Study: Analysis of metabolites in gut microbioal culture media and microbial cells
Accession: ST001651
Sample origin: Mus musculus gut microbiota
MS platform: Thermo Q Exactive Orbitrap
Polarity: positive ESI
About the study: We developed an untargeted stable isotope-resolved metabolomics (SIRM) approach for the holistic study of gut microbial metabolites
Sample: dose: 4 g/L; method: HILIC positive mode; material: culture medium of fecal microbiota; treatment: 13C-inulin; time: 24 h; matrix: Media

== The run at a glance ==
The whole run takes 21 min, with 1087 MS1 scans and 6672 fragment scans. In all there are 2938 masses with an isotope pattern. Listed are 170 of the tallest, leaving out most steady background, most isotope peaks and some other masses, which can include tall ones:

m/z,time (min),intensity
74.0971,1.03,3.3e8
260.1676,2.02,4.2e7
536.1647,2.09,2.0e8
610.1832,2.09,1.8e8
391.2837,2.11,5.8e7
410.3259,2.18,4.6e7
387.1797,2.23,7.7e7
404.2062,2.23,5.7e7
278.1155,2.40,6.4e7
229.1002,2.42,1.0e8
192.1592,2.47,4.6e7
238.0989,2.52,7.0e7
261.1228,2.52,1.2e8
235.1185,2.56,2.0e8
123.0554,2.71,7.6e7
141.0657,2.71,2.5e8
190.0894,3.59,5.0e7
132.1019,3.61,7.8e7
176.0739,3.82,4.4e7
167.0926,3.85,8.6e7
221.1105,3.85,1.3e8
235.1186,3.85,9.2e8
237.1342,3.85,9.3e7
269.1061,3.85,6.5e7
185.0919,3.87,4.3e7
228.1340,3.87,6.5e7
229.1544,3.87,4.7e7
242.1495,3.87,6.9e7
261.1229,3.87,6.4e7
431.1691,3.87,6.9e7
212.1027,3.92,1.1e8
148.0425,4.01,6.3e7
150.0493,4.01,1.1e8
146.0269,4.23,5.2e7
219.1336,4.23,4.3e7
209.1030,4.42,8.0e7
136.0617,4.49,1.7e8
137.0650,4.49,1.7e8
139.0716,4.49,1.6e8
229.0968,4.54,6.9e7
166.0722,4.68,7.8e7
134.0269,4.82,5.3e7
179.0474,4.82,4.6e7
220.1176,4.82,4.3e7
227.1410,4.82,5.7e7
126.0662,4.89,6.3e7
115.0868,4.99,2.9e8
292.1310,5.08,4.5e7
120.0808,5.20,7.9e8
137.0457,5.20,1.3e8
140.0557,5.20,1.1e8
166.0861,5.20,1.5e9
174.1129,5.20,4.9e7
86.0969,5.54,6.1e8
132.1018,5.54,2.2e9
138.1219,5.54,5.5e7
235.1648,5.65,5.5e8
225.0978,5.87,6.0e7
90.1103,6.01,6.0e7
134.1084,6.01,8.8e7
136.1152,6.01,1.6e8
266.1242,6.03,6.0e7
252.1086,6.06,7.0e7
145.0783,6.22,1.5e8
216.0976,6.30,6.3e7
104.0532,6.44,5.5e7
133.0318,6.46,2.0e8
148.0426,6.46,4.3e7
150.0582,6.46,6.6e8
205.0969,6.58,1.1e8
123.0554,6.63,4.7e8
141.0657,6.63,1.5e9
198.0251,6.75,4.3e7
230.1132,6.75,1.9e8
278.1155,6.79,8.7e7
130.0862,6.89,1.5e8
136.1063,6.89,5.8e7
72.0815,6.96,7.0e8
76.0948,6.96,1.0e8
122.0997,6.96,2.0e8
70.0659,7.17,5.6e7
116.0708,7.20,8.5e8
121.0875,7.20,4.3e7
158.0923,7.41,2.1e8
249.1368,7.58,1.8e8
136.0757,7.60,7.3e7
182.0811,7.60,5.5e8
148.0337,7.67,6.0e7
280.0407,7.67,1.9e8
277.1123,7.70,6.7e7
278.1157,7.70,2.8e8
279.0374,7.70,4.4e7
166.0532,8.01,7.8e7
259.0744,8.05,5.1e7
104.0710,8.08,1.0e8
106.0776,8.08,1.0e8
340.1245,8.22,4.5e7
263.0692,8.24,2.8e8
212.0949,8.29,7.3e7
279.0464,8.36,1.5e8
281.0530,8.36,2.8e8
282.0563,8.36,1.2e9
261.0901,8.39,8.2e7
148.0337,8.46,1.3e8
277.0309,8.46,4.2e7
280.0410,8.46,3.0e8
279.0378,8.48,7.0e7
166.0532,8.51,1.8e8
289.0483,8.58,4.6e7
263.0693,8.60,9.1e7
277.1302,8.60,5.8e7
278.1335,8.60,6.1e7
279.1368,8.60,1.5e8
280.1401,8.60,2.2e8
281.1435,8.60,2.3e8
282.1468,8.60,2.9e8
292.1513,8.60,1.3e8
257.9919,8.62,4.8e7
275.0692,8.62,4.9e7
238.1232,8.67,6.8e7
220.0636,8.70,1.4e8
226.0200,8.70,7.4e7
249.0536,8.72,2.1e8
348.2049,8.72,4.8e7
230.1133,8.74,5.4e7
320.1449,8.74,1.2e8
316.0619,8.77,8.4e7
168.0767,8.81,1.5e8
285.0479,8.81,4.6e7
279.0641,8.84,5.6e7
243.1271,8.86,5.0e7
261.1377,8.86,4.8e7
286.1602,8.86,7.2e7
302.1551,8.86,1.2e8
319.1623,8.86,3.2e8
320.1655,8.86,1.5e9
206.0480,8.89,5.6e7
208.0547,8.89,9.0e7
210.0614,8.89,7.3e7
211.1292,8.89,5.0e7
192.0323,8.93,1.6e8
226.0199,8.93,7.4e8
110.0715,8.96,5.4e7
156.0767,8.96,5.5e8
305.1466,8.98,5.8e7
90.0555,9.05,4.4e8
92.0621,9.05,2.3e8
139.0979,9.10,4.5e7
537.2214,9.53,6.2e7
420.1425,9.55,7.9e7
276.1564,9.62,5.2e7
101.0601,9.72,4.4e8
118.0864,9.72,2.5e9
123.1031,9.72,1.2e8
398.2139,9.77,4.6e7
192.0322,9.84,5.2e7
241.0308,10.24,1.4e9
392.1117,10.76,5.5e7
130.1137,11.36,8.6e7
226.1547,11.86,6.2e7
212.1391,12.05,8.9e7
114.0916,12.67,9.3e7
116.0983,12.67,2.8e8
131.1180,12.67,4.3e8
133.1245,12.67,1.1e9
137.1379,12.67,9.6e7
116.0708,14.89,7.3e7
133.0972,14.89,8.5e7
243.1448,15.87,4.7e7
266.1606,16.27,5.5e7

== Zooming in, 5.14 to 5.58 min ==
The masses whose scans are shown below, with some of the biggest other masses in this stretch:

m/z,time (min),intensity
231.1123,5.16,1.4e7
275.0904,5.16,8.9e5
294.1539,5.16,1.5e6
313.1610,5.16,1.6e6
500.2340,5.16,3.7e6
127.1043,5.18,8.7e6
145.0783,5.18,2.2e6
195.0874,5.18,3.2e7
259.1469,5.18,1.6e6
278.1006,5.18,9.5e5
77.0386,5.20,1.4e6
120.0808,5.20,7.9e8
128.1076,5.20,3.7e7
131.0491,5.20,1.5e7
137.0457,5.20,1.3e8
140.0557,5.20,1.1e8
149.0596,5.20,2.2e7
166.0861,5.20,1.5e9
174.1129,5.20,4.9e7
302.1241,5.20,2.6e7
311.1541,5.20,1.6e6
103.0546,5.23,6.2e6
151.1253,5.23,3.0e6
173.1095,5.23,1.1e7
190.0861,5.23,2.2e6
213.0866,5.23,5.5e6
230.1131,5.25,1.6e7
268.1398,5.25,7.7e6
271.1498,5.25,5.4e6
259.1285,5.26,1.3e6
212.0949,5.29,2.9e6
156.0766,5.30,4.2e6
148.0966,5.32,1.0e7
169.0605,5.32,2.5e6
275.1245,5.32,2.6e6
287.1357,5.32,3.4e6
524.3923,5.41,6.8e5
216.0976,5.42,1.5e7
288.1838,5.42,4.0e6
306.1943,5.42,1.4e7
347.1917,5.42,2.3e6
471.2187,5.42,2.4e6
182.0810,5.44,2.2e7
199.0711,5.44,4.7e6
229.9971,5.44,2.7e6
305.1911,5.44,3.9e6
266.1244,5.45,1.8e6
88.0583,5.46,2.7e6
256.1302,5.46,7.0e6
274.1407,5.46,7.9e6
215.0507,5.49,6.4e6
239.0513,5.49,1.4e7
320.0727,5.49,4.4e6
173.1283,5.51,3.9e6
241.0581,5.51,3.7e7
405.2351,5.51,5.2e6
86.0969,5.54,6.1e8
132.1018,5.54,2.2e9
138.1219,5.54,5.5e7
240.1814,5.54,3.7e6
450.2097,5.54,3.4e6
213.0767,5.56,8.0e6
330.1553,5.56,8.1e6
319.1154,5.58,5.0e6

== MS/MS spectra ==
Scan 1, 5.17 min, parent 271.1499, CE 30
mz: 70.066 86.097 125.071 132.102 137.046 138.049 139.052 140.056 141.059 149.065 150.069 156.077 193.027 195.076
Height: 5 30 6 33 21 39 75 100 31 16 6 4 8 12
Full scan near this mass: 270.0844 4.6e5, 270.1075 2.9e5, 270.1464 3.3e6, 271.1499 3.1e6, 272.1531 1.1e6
Fragments with one fitting formula: 86.097 C5H12N+, 70.066 C4H8N+.

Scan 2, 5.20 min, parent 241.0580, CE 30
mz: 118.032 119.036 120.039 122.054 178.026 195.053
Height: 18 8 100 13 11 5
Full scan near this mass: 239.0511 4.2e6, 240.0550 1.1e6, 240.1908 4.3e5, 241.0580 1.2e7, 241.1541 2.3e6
Ion formula probably C7H15N2O3S2+. What was isolated is the M+2 isotope of that ion.

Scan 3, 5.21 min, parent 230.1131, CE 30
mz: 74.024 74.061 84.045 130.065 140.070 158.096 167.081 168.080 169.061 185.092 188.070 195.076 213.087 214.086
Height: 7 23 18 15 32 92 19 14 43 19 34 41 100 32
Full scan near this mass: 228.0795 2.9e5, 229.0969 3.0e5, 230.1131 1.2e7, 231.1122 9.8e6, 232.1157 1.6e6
Ion formula probably C9H16N3O4+.
Peaks: 74.024 C2H4NO2+ (C7H12N2O2 lost); 74.061 C3H8NO+ (C6H8N2O3 lost); 84.045 C4H6NO+ (C5H10N2O3 lost); 140.070 C7H10NO2+ (C2H6N2O2 lost); 167.081 C8H11N2O2+ (CH5NO2 lost); 169.061 C7H9N2O3+ (C2H7NO lost); 185.092 C8H13N2O3+ (CH3NO lost); 195.076 C9H11N2O3+ (H2O + NH3 lost); 213.087 C9H13N2O4+ (NH3 lost)

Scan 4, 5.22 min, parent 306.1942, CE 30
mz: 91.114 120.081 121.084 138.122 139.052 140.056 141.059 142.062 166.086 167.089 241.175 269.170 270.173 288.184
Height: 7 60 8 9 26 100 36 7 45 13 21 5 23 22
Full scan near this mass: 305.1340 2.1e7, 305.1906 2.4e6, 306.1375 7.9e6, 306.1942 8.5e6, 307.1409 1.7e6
Losses from the precursor: H2O to 288.184, 2 H2O to 270.173. Fragments with one fitting formula: 120.081 C8H10N+.

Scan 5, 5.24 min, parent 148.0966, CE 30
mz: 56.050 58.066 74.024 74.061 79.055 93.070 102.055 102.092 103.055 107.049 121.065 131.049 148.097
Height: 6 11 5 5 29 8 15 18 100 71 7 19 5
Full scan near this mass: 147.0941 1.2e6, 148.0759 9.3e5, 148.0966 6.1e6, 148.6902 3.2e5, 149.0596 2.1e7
Composition C6H14NO3+; not identified further. Some main peaks are unassigned, so the spectrum may be mixed.

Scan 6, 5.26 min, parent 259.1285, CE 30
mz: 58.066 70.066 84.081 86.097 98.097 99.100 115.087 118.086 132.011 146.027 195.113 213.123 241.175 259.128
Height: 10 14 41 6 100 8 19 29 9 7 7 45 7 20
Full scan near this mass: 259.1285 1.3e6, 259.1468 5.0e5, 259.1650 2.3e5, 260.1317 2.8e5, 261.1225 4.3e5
C11H19N2O5+; most likely C11H18N2O5 as [M+H]+. No structure assigned.
Peaks: 58.066 C3H8N+; 70.066 C4H8N+ (C7H11NO5 lost); 84.081 C5H10N+ (C6H9NO5 lost); 86.097 C5H12N+ (C6H7NO5 lost); 98.097 C6H12N+ (C5H7NO5 lost); 115.087 C5H11N2O+ (C6H8O4 lost); 118.086 C5H12NO2+ (C6H7NO3 lost); 195.113 C10H15N2O2+ (CH2O2 + H2O lost); 213.123 C10H17N2O3+ (CH2O2 lost); 259.128 C11H19N2O5+ precursor

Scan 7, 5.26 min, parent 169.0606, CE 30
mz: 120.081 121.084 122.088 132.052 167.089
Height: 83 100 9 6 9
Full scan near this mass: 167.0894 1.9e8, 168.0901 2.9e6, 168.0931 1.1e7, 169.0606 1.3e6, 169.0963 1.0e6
Appears at about the same time as scan 3, whose fragments include this mass, so it may be a piece broken off in the ion source. Without that clue: Ion formula probably C7H9N2O3+. May be an in-source fragment. Some main peaks are unassigned, so the spectrum may be mixed. The spectrum may be mixed.

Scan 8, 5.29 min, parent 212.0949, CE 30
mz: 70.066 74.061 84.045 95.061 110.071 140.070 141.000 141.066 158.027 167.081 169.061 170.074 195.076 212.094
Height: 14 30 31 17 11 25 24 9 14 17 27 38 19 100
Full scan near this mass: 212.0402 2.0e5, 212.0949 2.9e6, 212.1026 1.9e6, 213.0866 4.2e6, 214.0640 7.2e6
Ion formula probably C7H18NO4S+. This spectrum alone may not be enough to confirm it.

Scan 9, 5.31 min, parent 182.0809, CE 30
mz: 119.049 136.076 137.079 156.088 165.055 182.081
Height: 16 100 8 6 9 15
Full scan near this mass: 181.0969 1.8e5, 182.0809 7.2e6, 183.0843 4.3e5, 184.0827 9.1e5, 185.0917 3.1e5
[M+H]+ of C9H11NO3; probably Tyrosine, NC(Cc1ccc(O)cc1)C(=O)O or a near isomer.
Candidates for C9H11NO3 [M+H]+, with the chance of each: Tyrosine, NC(Cc1ccc(O)cc1)C(=O)O 44%; none of these 56%
Peaks: 119.049 C8H7O+ (CH5NO2 lost); 136.076 C8H10NO+ (CH2O2 lost); 165.055 C9H9O3+ (NH3 lost); 182.081 C9H12NO3+ precursor

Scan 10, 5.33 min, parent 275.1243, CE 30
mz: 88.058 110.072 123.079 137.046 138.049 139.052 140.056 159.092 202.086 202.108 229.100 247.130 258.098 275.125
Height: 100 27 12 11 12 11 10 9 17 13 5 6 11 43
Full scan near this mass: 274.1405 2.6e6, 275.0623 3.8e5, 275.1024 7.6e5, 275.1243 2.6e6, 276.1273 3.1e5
Losses from the precursor: NH3 to 258.098.

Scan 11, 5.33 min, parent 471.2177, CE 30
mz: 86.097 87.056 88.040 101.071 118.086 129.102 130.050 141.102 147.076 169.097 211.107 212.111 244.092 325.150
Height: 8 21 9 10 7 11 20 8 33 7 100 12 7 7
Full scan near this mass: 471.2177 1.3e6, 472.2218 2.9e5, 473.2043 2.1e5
Fragments with one fitting formula: 147.076 C5H11N2O3+, 130.050 C5H8NO3+, 118.086 C5H12NO2+, 101.071 C4H9N2O+, 88.040 C3H6NO2+, 87.056 C3H7N2O+, 86.097 C5H12N+.

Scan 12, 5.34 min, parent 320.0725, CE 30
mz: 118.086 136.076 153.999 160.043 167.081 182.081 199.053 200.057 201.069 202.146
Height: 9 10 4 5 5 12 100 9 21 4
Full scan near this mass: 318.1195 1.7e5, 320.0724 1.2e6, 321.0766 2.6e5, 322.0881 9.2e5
Candidate ion formulas, none certain: C11H18N3O4S2+, score 0.18. Fragments with one fitting formula: 118.086 C5H12NO2+.

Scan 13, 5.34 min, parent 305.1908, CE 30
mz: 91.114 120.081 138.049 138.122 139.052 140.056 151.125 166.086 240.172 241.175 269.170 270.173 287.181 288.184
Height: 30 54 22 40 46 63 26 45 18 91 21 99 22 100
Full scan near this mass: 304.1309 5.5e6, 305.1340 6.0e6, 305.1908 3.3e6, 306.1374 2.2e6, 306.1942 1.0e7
Losses from the precursor: CH2O2 + H2O to 241.175. The spectrum may be mixed.

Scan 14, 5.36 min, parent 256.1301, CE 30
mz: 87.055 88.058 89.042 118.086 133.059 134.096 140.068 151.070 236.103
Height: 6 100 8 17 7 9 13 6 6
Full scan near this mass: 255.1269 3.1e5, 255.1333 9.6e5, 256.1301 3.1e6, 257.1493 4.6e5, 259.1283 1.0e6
Fragments with one fitting formula: 134.096 C9H12N+, 118.086 C5H12NO2+, 87.055 C3H7N2O+.

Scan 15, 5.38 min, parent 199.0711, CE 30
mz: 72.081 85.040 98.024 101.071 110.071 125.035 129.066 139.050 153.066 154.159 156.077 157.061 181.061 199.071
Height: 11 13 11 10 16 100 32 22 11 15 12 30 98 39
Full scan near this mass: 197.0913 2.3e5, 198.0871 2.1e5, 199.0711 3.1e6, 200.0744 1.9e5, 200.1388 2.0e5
Composition C8H11N2O4+; not identified further.
Peaks: 85.040 C3H5N2O+ (C5H6O3 lost); 98.024 C4H4NO2+ (C4H7NO2 lost); 101.071 C4H9N2O+ (C4H2O3 lost); 125.035 C5H5N2O2+ (C3H6O2 lost); 129.066 C5H9N2O2+ (C3H2O2 lost); 139.050 C6H7N2O2+ (C2H4O2 lost); 153.066 C7H9N2O2+ (CH2O2 lost); 157.061 C6H9N2O3+ (C2H2O lost); 181.061 C8H9N2O3+ (H2O lost); 199.071 C8H11N2O4+ precursor

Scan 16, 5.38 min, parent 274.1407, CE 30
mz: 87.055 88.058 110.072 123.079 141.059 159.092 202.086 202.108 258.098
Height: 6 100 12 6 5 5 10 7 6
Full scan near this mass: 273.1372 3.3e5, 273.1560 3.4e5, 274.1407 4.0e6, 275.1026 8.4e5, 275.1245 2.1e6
Fragments with one fitting formula: 110.072 C5H8N3+, 87.055 C3H7N2O+.

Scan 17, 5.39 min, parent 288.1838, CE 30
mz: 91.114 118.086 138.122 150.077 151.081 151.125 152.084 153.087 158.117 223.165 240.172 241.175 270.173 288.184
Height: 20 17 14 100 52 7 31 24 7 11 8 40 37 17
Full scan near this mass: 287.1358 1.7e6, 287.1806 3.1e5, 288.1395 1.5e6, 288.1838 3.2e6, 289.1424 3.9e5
Losses from the precursor: H2O to 270.173.

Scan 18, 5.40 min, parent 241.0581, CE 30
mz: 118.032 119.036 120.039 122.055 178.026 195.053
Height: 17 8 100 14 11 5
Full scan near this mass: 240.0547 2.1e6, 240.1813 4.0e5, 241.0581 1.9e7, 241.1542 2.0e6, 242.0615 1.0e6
Ion formula probably C7H15N2O3S2+. What was isolated is the M+2 isotope of that ion.

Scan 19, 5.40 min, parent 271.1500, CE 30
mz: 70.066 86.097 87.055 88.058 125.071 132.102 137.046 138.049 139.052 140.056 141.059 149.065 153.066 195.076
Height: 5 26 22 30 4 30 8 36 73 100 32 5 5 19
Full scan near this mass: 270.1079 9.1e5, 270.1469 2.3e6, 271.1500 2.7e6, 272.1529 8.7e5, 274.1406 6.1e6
Fragments with one fitting formula: 70.066 C4H8N+.

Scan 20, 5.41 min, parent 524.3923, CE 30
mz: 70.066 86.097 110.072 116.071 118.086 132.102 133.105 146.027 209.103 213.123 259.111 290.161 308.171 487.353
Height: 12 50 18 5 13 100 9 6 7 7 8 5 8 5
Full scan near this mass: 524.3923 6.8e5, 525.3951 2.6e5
Fragments with one fitting formula: 118.086 C5H12NO2+, 116.071 C5H10NO2+, 86.097 C5H12N+, 70.066 C4H8N+.

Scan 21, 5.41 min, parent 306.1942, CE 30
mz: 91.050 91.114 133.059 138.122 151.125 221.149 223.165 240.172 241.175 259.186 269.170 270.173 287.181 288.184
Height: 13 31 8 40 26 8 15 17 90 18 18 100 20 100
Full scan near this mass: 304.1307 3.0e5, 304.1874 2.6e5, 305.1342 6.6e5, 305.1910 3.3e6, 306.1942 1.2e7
Losses from the precursor: H2O to 288.184, 2 H2O to 270.173.

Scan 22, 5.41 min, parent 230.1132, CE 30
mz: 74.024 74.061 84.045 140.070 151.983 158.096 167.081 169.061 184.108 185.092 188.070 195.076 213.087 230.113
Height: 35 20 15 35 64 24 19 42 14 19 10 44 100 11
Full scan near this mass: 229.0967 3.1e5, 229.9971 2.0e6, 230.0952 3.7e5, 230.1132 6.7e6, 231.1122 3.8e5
Ion formula probably C9H16N3O4+.
Peaks: 74.024 C2H4NO2+ (C7H12N2O2 lost); 74.061 C3H8NO+ (C6H8N2O3 lost); 84.045 C4H6NO+ (C5H10N2O3 lost); 140.070 C7H10NO2+ (C2H6N2O2 lost); 167.081 C8H11N2O2+ (CH5NO2 lost); 169.061 C7H9N2O3+ (C2H7NO lost); 184.108 C8H14N3O2+ (CH2O2 lost); 185.092 C8H13N2O3+ (CH3NO lost); 195.076 C9H11N2O3+ (H2O + NH3 lost); 213.087 C9H13N2O4+ (NH3 lost); 230.113 C9H16N3O4+ precursor

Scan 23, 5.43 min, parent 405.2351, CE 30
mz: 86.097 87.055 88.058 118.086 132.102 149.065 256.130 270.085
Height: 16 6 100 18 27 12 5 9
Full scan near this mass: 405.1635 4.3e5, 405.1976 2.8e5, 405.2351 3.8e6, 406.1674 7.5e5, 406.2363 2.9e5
Fragments with one fitting formula: 118.086 C5H12NO2+, 87.055 C3H7N2O+, 86.097 C5H12N+.

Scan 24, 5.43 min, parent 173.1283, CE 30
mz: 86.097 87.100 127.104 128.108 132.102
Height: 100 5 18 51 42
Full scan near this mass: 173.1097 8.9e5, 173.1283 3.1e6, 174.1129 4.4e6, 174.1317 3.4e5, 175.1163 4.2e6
Composition C8H17N2O2+; not identified further.
Peaks: 86.097 C5H12N+ (C3H5NO2 lost); 128.108 C7H14NO+ (CH3NO lost); 132.102 C6H14NO2+ (C2H3N lost)

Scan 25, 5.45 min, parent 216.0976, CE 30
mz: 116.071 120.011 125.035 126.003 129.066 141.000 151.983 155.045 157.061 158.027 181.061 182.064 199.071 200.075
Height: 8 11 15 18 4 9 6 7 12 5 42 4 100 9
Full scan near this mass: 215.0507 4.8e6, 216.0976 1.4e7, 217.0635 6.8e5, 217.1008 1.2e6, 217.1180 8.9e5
C8H14N3O4+; most likely C8H13N3O4 as [M+H]+. No structure assigned.
Peaks: 116.071 C5H10NO2+ (C3H4N2O2 lost); 125.035 C5H5N2O2+ (C3H9NO2 lost); 129.066 C5H9N2O2+ (C3H5NO2 lost); 155.045 C6H7N2O3+ (C2H7NO lost); 157.061 C6H9N2O3+ (C2H5NO lost); 181.061 C8H9N2O3+ (H2O + NH3 lost); 199.071 C8H11N2O4+ (NH3 lost)

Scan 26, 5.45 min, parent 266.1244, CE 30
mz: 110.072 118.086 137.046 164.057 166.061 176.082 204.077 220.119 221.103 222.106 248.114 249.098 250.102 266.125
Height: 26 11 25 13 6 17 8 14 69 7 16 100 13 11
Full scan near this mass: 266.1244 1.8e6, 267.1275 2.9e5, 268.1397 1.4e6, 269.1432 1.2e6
C11H16N5O3+; most likely C11H15N5O3 as [M+H]+. No structure assigned.
Candidates, with the chance of each: NC(=O)CCC1NC(=O)C(Cc2cnc[nH]2)NC1=O as [M+H]+ (in silico) 19%; glutaminylhistidine, NC(=O)CCC(N)C(=O)NC(Cc1cnc[nH]1)C(=O)O as [M+H-H2O]+ 4%; none of these 77%
Peaks: 110.072 C5H8N3+ (C6H8N2O3 lost); 118.086 C5H12NO2+ (C6H4N4O lost); 137.046 C5H5N4O+ (C6H11NO2 lost); 164.057 C6H6N5O+ (C5H10O2 lost); 166.061 C7H8N3O2+ (C4H8N2O lost); 176.082 C9H10N3O+ (C2H6N2O2 lost); 204.077 C10H10N3O2+ (CH6N2O lost); 220.119 C10H14N5O+ (CH2O2 lost); 221.103 C10H13N4O2+ (CH3NO lost); 248.114 C11H14N5O2+ (H2O lost); 249.098 C11H13N4O3+ (NH3 lost); 266.125 C11H16N5O3+ precursor

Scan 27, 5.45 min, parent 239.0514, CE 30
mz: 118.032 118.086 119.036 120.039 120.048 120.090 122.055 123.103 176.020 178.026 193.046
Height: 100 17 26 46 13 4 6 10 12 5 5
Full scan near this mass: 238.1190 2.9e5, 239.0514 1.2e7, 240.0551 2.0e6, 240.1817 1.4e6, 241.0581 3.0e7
C7H15N2O3S2+; most likely C7H14N2O3S2 as [M+H]+. No structure assigned.
Candidates for C7H14N2O3S2 [M+H]+, with the chance of each: CC(=O)NCCSSCC(N)C(=O)O (in silico) 15%; 2-amino-3-[(2-amino-3-oxobutyl)disulfanyl]propanoic acid, CC(=O)C(N)CSSCC(N)C(=O)O 4%; none of these 81%
Peaks: 118.032 C4H8NOS+ (C3H7NO2S lost); 118.086 C5H12NO2+ (C2H3NOS2 lost); 120.048 C4H10NOS+ (C3H5NO2S lost); 176.020 C6H10NOS2+ (CH5NO2 lost); 193.046 C6H13N2OS2+ (CH2O2 lost)

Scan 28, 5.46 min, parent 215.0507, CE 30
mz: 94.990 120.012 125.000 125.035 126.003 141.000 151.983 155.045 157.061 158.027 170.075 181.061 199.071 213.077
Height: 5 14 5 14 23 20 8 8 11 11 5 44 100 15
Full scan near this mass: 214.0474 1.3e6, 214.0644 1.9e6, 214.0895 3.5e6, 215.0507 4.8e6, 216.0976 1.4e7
No confident match or formula.

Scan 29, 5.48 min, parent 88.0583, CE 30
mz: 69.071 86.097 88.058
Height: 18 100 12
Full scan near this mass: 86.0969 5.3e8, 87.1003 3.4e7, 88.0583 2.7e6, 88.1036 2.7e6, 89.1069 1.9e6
No confident match or formula. The spectrum may be mixed.

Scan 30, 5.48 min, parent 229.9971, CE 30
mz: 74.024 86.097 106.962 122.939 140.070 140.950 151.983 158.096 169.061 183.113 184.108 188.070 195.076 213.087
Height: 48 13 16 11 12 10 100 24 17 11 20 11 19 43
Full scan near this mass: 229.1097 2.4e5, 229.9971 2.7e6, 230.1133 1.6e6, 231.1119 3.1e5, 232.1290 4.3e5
Fragments with one fitting formula: 74.024 C2H4NO2+.

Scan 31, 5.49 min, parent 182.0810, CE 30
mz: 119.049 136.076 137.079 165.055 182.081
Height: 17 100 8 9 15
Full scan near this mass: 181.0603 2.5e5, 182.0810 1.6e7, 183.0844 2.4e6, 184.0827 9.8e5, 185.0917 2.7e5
[M+H]+ of C9H11NO3; probably Tyrosine, NC(Cc1ccc(O)cc1)C(=O)O or a near isomer. Likely class: Carboxylic acids and derivatives.
Candidates for C9H11NO3 [M+H]+, with the chance of each: Tyrosine, NC(Cc1ccc(O)cc1)C(=O)O 44%; none of these 56%
Peaks: 119.049 C8H7O+ (CH5NO2 lost); 136.076 C8H10NO+ (CH2O2 lost); 165.055 C9H9O3+ (NH3 lost); 182.081 C9H12NO3+ precursor

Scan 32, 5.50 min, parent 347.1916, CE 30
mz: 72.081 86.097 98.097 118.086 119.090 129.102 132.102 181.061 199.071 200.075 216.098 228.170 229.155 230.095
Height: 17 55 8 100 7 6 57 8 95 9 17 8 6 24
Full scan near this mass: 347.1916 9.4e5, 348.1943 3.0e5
Ion formula probably C14H27N4O6+.
Peaks: 72.081 C4H10N+; 86.097 C5H12N+; 98.097 C6H12N+; 118.086 C5H12NO2+; 129.102 C6H13N2O+; 132.102 C6H14NO2+; 181.061 C8H9N2O3+; 199.071 C8H11N2O4+ (C6H16N2O2 lost); 216.098 C8H14N3O4+ (C6H13NO2 lost); 228.170 C11H22N3O2+ (C3H5NO4 lost); 229.155 C11H21N2O3+ (C3H6N2O3 lost)

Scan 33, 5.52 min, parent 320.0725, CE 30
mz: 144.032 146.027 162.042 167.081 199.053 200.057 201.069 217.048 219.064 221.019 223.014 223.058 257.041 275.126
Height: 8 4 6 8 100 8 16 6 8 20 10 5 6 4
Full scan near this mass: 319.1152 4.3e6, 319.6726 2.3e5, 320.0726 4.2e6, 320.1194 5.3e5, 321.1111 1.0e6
Candidate ion formulas, none certain: C11H18N3O4S2+, score 0.30.

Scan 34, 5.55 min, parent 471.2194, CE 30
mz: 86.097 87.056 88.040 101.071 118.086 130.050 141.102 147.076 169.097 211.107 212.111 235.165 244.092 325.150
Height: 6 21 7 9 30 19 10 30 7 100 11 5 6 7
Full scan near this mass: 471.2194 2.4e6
Fragments with one fitting formula: 147.076 C5H11N2O3+, 130.050 C5H8NO3+, 118.086 C5H12NO2+, 101.071 C4H9N2O+, 88.040 C3H6NO2+, 87.056 C3H7N2O+, 86.097 C5H12N+.

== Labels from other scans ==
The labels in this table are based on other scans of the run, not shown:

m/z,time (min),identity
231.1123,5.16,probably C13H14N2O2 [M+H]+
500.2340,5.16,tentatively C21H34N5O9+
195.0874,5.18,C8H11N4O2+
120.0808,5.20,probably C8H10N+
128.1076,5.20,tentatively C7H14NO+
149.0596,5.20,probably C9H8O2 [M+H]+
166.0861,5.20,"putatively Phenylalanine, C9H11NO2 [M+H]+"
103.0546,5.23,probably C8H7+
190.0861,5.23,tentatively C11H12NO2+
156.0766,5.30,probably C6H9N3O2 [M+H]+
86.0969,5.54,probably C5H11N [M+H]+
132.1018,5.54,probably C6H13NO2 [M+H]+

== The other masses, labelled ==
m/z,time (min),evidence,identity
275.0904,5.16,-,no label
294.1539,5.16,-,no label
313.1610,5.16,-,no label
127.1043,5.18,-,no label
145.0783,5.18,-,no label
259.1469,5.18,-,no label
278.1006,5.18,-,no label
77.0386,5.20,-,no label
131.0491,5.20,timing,probably [M+H-H2O]+ of the molecule that gives 149.0596 (C9H8O2)
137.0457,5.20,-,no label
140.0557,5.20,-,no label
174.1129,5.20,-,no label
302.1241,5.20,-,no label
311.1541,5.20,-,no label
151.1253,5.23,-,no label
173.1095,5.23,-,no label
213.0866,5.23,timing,probably an in-source fragment of the molecule that gives 230.1131 (tentatively C9H16N3O4+)
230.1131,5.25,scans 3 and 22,tentatively C9H16N3O4+
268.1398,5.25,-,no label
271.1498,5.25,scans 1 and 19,no label
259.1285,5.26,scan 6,probably C11H18N2O5 [M+H]+
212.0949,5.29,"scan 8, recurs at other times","tentatively C7H18NO4S+ (perhaps background, or a peak's tail)"
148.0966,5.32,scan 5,probably C6H14NO3+ (the spectrum may be mixed)
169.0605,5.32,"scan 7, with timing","C7H9N2O3+, probably an in-source fragment of the molecule that gives 230.1131 (tentatively C9H16N3O4+)"
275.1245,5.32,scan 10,no label
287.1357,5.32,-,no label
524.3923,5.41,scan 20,no label
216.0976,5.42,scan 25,probably C8H13N3O4 [M+H]+
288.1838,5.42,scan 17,no label
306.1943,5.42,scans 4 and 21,no label
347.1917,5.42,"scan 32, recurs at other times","tentatively C14H27N4O6+ (perhaps background, or a peak's tail)"
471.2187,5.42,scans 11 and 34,no label
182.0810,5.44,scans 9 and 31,"likely Tyrosine or an isomer, C9H11NO3 [M+H]+"
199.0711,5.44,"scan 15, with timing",probably [M+H-NH3]+ of the molecule that gives 216.0976 (C8H13N3O4)
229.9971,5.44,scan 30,no label
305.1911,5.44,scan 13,no label
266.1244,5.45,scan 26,probably C11H15N5O3 [M+H]+
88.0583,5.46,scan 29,no label
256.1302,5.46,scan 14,no label
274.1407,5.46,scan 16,no label
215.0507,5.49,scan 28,no label
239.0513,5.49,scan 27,probably C7H14N2O3S2 [M+H]+
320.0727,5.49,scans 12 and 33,no label
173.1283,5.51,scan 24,C8H17N2O2+
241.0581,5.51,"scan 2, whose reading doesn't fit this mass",no label
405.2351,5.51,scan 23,no label
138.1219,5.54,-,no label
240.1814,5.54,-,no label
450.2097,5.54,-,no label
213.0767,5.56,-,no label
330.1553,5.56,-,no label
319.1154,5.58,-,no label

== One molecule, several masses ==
- At 5.20 min, 2 masses probably come from one molecule, C9H8O2: 149.0596 [M+H]+ and 131.0491 [M+H-H2O]+.
- At 5.42 min, 2 masses probably come from one molecule, C8H13N3O4: 216.0976 [M+H]+ and 199.0711 [M+H-NH3]+.